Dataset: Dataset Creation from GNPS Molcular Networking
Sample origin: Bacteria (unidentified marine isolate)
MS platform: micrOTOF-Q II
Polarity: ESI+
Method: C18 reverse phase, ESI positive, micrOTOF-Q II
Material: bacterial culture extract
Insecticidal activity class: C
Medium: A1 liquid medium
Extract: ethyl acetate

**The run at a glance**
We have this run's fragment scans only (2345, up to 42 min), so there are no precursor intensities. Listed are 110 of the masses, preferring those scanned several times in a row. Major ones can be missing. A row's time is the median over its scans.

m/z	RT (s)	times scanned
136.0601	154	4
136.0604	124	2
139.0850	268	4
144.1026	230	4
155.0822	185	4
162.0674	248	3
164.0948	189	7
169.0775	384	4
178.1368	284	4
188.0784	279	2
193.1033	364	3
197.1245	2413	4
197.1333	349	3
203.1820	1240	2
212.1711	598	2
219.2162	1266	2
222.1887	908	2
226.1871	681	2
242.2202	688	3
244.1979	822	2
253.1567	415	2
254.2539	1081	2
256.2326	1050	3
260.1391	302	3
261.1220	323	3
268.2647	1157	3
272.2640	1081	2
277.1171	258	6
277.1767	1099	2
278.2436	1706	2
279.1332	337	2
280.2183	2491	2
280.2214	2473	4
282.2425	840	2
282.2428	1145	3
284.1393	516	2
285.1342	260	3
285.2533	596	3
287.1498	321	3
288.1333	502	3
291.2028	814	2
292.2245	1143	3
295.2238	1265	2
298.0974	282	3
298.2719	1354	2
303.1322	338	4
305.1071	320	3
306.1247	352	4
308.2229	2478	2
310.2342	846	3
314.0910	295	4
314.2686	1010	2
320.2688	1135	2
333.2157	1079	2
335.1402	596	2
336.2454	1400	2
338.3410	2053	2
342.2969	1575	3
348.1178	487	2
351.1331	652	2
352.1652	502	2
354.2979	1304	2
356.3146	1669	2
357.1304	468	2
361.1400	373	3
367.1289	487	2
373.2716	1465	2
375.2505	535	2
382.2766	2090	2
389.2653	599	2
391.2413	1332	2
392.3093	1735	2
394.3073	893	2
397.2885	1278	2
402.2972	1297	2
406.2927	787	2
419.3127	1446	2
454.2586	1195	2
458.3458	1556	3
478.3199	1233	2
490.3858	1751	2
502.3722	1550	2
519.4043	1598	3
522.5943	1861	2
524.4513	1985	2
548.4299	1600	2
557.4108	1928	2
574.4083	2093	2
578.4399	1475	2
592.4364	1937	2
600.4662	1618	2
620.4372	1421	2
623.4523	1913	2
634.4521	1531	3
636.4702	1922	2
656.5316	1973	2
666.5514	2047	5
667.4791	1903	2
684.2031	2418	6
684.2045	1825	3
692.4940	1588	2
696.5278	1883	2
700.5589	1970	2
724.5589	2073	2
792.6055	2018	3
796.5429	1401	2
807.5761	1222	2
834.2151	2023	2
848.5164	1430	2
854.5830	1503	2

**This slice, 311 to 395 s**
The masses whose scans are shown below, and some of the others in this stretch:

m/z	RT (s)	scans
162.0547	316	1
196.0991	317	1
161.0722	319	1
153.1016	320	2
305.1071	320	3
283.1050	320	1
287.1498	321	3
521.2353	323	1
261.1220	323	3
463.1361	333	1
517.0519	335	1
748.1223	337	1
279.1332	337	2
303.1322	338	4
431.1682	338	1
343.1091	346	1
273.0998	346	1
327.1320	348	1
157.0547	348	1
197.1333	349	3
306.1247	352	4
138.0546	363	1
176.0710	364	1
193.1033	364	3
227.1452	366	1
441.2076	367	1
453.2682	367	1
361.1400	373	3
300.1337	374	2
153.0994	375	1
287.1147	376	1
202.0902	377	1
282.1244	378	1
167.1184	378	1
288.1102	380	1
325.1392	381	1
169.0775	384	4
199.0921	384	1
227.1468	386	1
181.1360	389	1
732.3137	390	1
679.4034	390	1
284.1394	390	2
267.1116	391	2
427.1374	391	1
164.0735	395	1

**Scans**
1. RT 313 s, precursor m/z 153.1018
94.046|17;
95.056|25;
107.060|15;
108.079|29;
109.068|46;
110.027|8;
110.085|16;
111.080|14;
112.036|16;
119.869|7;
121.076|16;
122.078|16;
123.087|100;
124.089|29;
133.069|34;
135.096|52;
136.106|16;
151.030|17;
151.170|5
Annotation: Tentative composition C8H13N2O+. Some main peaks are unassigned, so the spectrum may be mixed.

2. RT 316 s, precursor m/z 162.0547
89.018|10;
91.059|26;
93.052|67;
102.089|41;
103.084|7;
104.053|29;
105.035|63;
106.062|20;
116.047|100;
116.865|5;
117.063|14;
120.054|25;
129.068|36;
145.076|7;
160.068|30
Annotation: No confident match or formula.

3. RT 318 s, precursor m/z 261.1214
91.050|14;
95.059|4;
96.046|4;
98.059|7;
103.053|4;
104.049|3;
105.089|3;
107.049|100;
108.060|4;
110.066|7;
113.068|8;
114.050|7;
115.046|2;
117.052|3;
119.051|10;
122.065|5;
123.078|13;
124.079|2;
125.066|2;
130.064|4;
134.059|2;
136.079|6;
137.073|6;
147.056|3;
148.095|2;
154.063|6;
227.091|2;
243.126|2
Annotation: [M+H]+ of C14H16N2O3; a weak lead is cyclo(tyrosyl-prolyl), O=C1NC(Cc2ccc(O)cc2)C(=O)N2CCCC12 or something close to it. This scan alone may not settle the call.
Fragment ions: 154.063: C11H8N+; 130.064: C9H8N+; 123.078: C8H11O+; 107.049: C7H7O+; 98.059: C5H8NO+; 91.050: C2H7N2O2+

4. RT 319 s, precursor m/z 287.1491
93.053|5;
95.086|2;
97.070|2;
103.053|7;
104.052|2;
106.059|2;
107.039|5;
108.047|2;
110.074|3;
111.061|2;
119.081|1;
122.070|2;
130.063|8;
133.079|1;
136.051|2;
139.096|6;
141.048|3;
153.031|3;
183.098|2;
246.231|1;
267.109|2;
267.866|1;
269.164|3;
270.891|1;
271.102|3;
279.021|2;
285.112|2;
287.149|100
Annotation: By mass alone: 95.086 C7H11+, 93.053 C3H9O3+.

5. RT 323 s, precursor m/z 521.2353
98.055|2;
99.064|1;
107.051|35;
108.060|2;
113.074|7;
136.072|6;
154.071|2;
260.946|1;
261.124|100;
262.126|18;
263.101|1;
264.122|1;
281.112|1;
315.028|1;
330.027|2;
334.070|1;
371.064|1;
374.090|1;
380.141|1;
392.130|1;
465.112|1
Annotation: Elutes with scan 3, and together they fit one molecule, C14H16N2O3, as [M+H]+ there and [2M+H]+ here. That would make the ion C28H33N4O6+.

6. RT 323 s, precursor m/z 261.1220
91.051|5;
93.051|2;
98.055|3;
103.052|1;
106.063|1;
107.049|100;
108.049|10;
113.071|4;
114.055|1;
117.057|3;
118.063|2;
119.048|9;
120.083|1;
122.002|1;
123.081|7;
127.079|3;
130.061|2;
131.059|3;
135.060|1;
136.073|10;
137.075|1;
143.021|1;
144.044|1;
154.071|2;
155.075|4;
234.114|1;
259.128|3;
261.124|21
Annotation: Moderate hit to cyclo(tyrosyl-prolyl), c1(CC2N=C(O)C3CCCN3C2=O)ccc(O)cc1; C14H16N2O3 as [M+H]+. The formula is firmer than the structure. (Organic acids and derivatives / Carboxylic acids and derivatives).
Fragment ions: 261.124: C14H17N2O3+ (precursor); 119.048: C8H7O+; 118.063: C8H8N+; 114.055: C5H8NO2+; 113.071: C5H9N2O+; 107.049: C7H7O+; 91.051: C2H7N2O2+

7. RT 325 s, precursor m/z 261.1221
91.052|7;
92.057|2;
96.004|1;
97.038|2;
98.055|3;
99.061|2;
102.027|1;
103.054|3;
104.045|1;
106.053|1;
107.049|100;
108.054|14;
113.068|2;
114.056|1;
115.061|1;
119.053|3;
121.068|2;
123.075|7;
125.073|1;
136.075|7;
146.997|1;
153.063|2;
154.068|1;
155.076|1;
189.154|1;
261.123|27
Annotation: [M+H]+ of C14H16N2O3. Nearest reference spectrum cyclo(tyrosyl-prolyl), O=C1C(Cc2ccc(O)cc2)N=C(O)C2CCCN12; the fit is partial, so an isomer is as likely. Class: Carboxylic acids and derivatives.
Fragment ions: 261.123: C14H17N2O3+ (precursor); 136.075: C8H10NO+; 114.056: C5H8NO2+; 107.049: C7H7O+; 91.052: C2H7N2O2+

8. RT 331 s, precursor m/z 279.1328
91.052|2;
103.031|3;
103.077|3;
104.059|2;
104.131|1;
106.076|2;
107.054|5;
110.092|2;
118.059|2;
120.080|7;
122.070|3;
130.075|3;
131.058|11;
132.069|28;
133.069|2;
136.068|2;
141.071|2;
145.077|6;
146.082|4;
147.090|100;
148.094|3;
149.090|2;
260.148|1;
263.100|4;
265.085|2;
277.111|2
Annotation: [M+H]+ of C14H18N2O4, probably alpha-ribazole, Cc1cc2ncn(C3OC(CO)C(O)C3O)c2cc1C. Class: Nucleoside and nucleotide analogues.
Fragment ions: 263.100: C13H15N2O4+; 147.090: C9H11N2+ (piece *n1cnc2cc(C)c(C)cc21); 146.082: C6H12NO3+; 145.077: C9H9N2+ (piece *n1cnc2cc(C)c(C)cc21); 120.080: C8H10N+
Structure candidates for C14H18N2O4 [M+H]+, most likely first: alpha-ribazole, Cc1cc2ncn(C3OC(CO)C(O)C3O)c2cc1C 80%; none of these 20%

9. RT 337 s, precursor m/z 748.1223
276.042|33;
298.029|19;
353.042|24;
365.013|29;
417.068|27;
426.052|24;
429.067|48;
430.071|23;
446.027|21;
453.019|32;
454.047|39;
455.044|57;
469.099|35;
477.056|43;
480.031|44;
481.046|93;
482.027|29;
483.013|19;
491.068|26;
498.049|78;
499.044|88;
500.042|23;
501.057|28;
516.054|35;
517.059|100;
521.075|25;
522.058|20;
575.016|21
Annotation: Ranked ion formulas (unconfirmed): C28H30NO23+ 0.09.

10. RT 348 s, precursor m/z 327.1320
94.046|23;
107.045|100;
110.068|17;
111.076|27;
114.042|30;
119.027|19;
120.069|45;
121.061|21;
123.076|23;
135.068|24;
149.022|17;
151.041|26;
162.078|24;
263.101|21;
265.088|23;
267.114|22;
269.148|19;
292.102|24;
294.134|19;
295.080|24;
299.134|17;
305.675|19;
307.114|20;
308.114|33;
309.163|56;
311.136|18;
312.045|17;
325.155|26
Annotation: Precursor loses CO to 299.134.

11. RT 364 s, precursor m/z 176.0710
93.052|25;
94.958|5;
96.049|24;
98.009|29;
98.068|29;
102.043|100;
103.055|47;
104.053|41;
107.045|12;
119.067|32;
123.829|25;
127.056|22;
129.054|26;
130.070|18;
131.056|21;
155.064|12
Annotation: Tentative composition C10H10NO2+. The call may need more than this one scan. Some main peaks are unassigned, so the spectrum may be mixed.

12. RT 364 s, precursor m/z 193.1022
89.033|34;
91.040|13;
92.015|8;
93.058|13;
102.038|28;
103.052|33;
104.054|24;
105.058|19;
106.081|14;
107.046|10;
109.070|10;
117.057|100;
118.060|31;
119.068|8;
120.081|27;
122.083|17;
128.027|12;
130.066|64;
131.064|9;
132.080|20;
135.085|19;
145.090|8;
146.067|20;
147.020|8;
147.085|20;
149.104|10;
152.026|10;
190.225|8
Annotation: Precursor loses C3H9NO2 to 102.038. By mass alone: 119.068 C5H11O3+.

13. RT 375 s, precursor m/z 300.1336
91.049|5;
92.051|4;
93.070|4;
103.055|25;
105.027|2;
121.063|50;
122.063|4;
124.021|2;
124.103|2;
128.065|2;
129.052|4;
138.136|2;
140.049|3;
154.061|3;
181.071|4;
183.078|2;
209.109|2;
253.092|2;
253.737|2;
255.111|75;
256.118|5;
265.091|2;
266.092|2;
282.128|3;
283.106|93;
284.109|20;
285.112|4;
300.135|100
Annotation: Ion C16H18N3O3+, likely [M+H]+ of C16H17N3O3; structure open.
Fragment ions: 300.135: C16H18N3O3+ (precursor); 283.106: C16H15N2O3+; 255.111: C15H15N2O2+; 103.055: C8H7+; 93.070: C7H9+; 92.051: C6H6N+; 91.049: C2H7N2O2+

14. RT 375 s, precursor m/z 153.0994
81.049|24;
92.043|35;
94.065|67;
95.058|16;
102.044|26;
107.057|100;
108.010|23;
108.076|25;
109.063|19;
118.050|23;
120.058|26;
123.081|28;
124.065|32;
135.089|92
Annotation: Precursor loses H2O to 135.089, C2H6O to 107.057. Ranked ion formulas (unconfirmed): C6H14N2NaO+ 0.10.

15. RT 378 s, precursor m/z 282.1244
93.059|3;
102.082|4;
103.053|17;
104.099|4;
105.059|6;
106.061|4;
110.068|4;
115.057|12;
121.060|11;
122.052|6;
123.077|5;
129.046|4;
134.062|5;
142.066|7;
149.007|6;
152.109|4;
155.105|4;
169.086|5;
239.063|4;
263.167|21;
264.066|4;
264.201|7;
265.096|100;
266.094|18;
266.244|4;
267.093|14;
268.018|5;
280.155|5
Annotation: Elutes with scan 13, and together they fit one molecule, C16H17N3O3, as [M+H]+ there and [M+H-H2O]+ here. The ion is then C16H16N3O2+.
Fragment ions: 266.094: C15H12N3O2+; 265.096: C16H13N2O2+; 142.066: C10H8N+; 103.053: C8H7+

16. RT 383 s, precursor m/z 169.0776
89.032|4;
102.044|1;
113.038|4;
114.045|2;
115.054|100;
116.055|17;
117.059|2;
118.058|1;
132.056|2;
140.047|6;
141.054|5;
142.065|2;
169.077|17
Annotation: Ion C11H9N2+, likely [M+H]+ of C11H8N2; structure open. Class: Indoles and derivatives.
Fragment ions: 169.077: C11H9N2+ (precursor); 140.047: C10H6N+; 115.054: C9H7+; 113.038: C9H5+
Structure candidates for C11H8N2 [M+H]+, most likely first: Norharman, c1ccc2c(c1)[nH]c1cnccc12 6%; Carboline, c1ccc2c(c1)[nH]c1ncccc12 5%; none of these 89%

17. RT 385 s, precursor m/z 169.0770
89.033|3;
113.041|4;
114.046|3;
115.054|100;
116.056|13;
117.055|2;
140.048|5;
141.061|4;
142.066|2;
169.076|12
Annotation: Ion C11H9N2+, likely [M+H]+ of C11H8N2; structure open. Class: Indoles and derivatives.
Fragment ions: 169.076: C11H9N2+ (precursor); 140.048: C10H6N+; 115.054: C9H7+
Structure candidates for C11H8N2 [M+H]+, most likely first: Norharman, c1ccc2c(c1)[nH]c1cnccc12 6%; Carboline, c1ccc2c(c1)[nH]c1ncccc12 5%; none of these 89%

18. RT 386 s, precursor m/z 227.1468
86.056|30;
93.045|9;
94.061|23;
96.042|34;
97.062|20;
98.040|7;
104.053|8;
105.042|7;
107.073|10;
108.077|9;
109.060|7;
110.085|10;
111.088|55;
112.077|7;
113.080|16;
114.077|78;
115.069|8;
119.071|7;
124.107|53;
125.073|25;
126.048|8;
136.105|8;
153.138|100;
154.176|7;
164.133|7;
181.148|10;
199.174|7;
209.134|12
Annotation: Possibly a dimer of the ion at 114.077. Precursor loses H2O to 209.134.

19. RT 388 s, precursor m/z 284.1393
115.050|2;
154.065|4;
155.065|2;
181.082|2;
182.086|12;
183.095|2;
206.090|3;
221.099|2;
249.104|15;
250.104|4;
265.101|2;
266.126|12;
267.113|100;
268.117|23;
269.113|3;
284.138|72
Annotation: Reads as metal adduct ion.

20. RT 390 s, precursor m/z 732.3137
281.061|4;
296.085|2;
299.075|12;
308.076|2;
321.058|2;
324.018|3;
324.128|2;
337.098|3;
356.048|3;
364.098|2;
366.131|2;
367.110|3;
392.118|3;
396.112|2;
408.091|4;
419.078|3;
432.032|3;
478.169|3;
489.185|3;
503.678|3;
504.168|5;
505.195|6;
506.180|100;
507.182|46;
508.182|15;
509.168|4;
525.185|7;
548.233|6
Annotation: Ranked ion formulas (unconfirmed): C39H46N3O11+ 0.11.

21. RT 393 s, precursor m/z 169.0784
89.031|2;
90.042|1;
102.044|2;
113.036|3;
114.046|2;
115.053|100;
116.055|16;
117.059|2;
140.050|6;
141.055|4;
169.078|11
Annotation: Ion C11H9N2+, likely [M+H]+ of C11H8N2; structure open. Class: Indoles and derivatives.
Fragment ions: 140.050: C10H6N+; 115.053: C9H7+
Structure candidates for C11H8N2 [M+H]+, most likely first: Norharman, c1ccc2c(c1)[nH]c1cnccc12 6%; Carboline, c1ccc2c(c1)[nH]c1ncccc12 5%; none of these 89%

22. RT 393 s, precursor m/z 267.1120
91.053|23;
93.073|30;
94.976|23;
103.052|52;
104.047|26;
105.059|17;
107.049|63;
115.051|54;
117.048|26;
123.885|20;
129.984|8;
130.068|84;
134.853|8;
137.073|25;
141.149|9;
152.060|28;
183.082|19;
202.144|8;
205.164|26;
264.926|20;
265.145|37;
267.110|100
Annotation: Tentative composition C16H15N2O2+. Another ion of the same compound would help confirm this.

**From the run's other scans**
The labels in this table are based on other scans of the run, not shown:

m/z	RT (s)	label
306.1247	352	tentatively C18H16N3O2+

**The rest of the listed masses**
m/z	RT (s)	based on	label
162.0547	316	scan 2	unlabelled
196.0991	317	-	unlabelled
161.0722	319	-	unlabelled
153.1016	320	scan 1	tentatively C8H13N2O+ (the spectrum may be mixed)
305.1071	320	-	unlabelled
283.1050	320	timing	probably [M+Na]+ of the molecule that gives 261.1220 (tentatively cyclo(tyrosyl-prolyl) or an isomer)
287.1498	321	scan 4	unlabelled
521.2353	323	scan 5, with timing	probably [2M+H]+ of the molecule that gives 261.1220 (tentatively cyclo(tyrosyl-prolyl) or an isomer)
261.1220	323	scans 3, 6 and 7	tentatively cyclo(tyrosyl-prolyl) or an isomer, C14H16N2O3 [M+H]+
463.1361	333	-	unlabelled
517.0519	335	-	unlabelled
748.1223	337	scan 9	unlabelled
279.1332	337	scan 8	likely alpha-ribazole, C14H18N2O4 [M+H]+
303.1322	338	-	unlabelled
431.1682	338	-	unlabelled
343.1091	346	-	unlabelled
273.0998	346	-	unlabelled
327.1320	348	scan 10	unlabelled
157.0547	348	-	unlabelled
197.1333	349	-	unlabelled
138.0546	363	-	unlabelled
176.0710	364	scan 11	tentatively C10H10NO2+ (the spectrum may be mixed)
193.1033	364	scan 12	unlabelled
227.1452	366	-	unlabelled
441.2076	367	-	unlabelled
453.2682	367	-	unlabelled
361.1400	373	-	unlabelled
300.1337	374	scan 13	probably C16H17N3O3 [M+H]+
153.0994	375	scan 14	unlabelled
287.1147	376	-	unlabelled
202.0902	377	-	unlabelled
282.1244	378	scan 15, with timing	probably [M+H-H2O]+ of the molecule that gives 300.1337 (C16H17N3O3)
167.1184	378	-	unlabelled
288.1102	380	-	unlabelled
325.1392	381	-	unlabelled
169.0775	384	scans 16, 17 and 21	probably C11H8N2 [M+H]+
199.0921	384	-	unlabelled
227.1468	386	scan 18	unlabelled
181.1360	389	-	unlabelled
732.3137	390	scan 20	unlabelled
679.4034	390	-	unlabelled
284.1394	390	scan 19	probably a metal adduct ion
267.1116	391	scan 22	tentatively C16H15N2O2+
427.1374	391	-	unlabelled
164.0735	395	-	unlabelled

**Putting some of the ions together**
- At 323 s, 3 masses probably come from one molecule, tentatively cyclo(tyrosyl-prolyl) or an isomer (C14H16N2O3): 261.1220 [M+H]+, 283.1050 [M+Na]+ and 521.2353 [2M+H]+.
- At 374 s, 2 masses probably come from one molecule, C16H17N3O3: 300.1337 [M+H]+ and 282.1244 [M+H-H2O]+.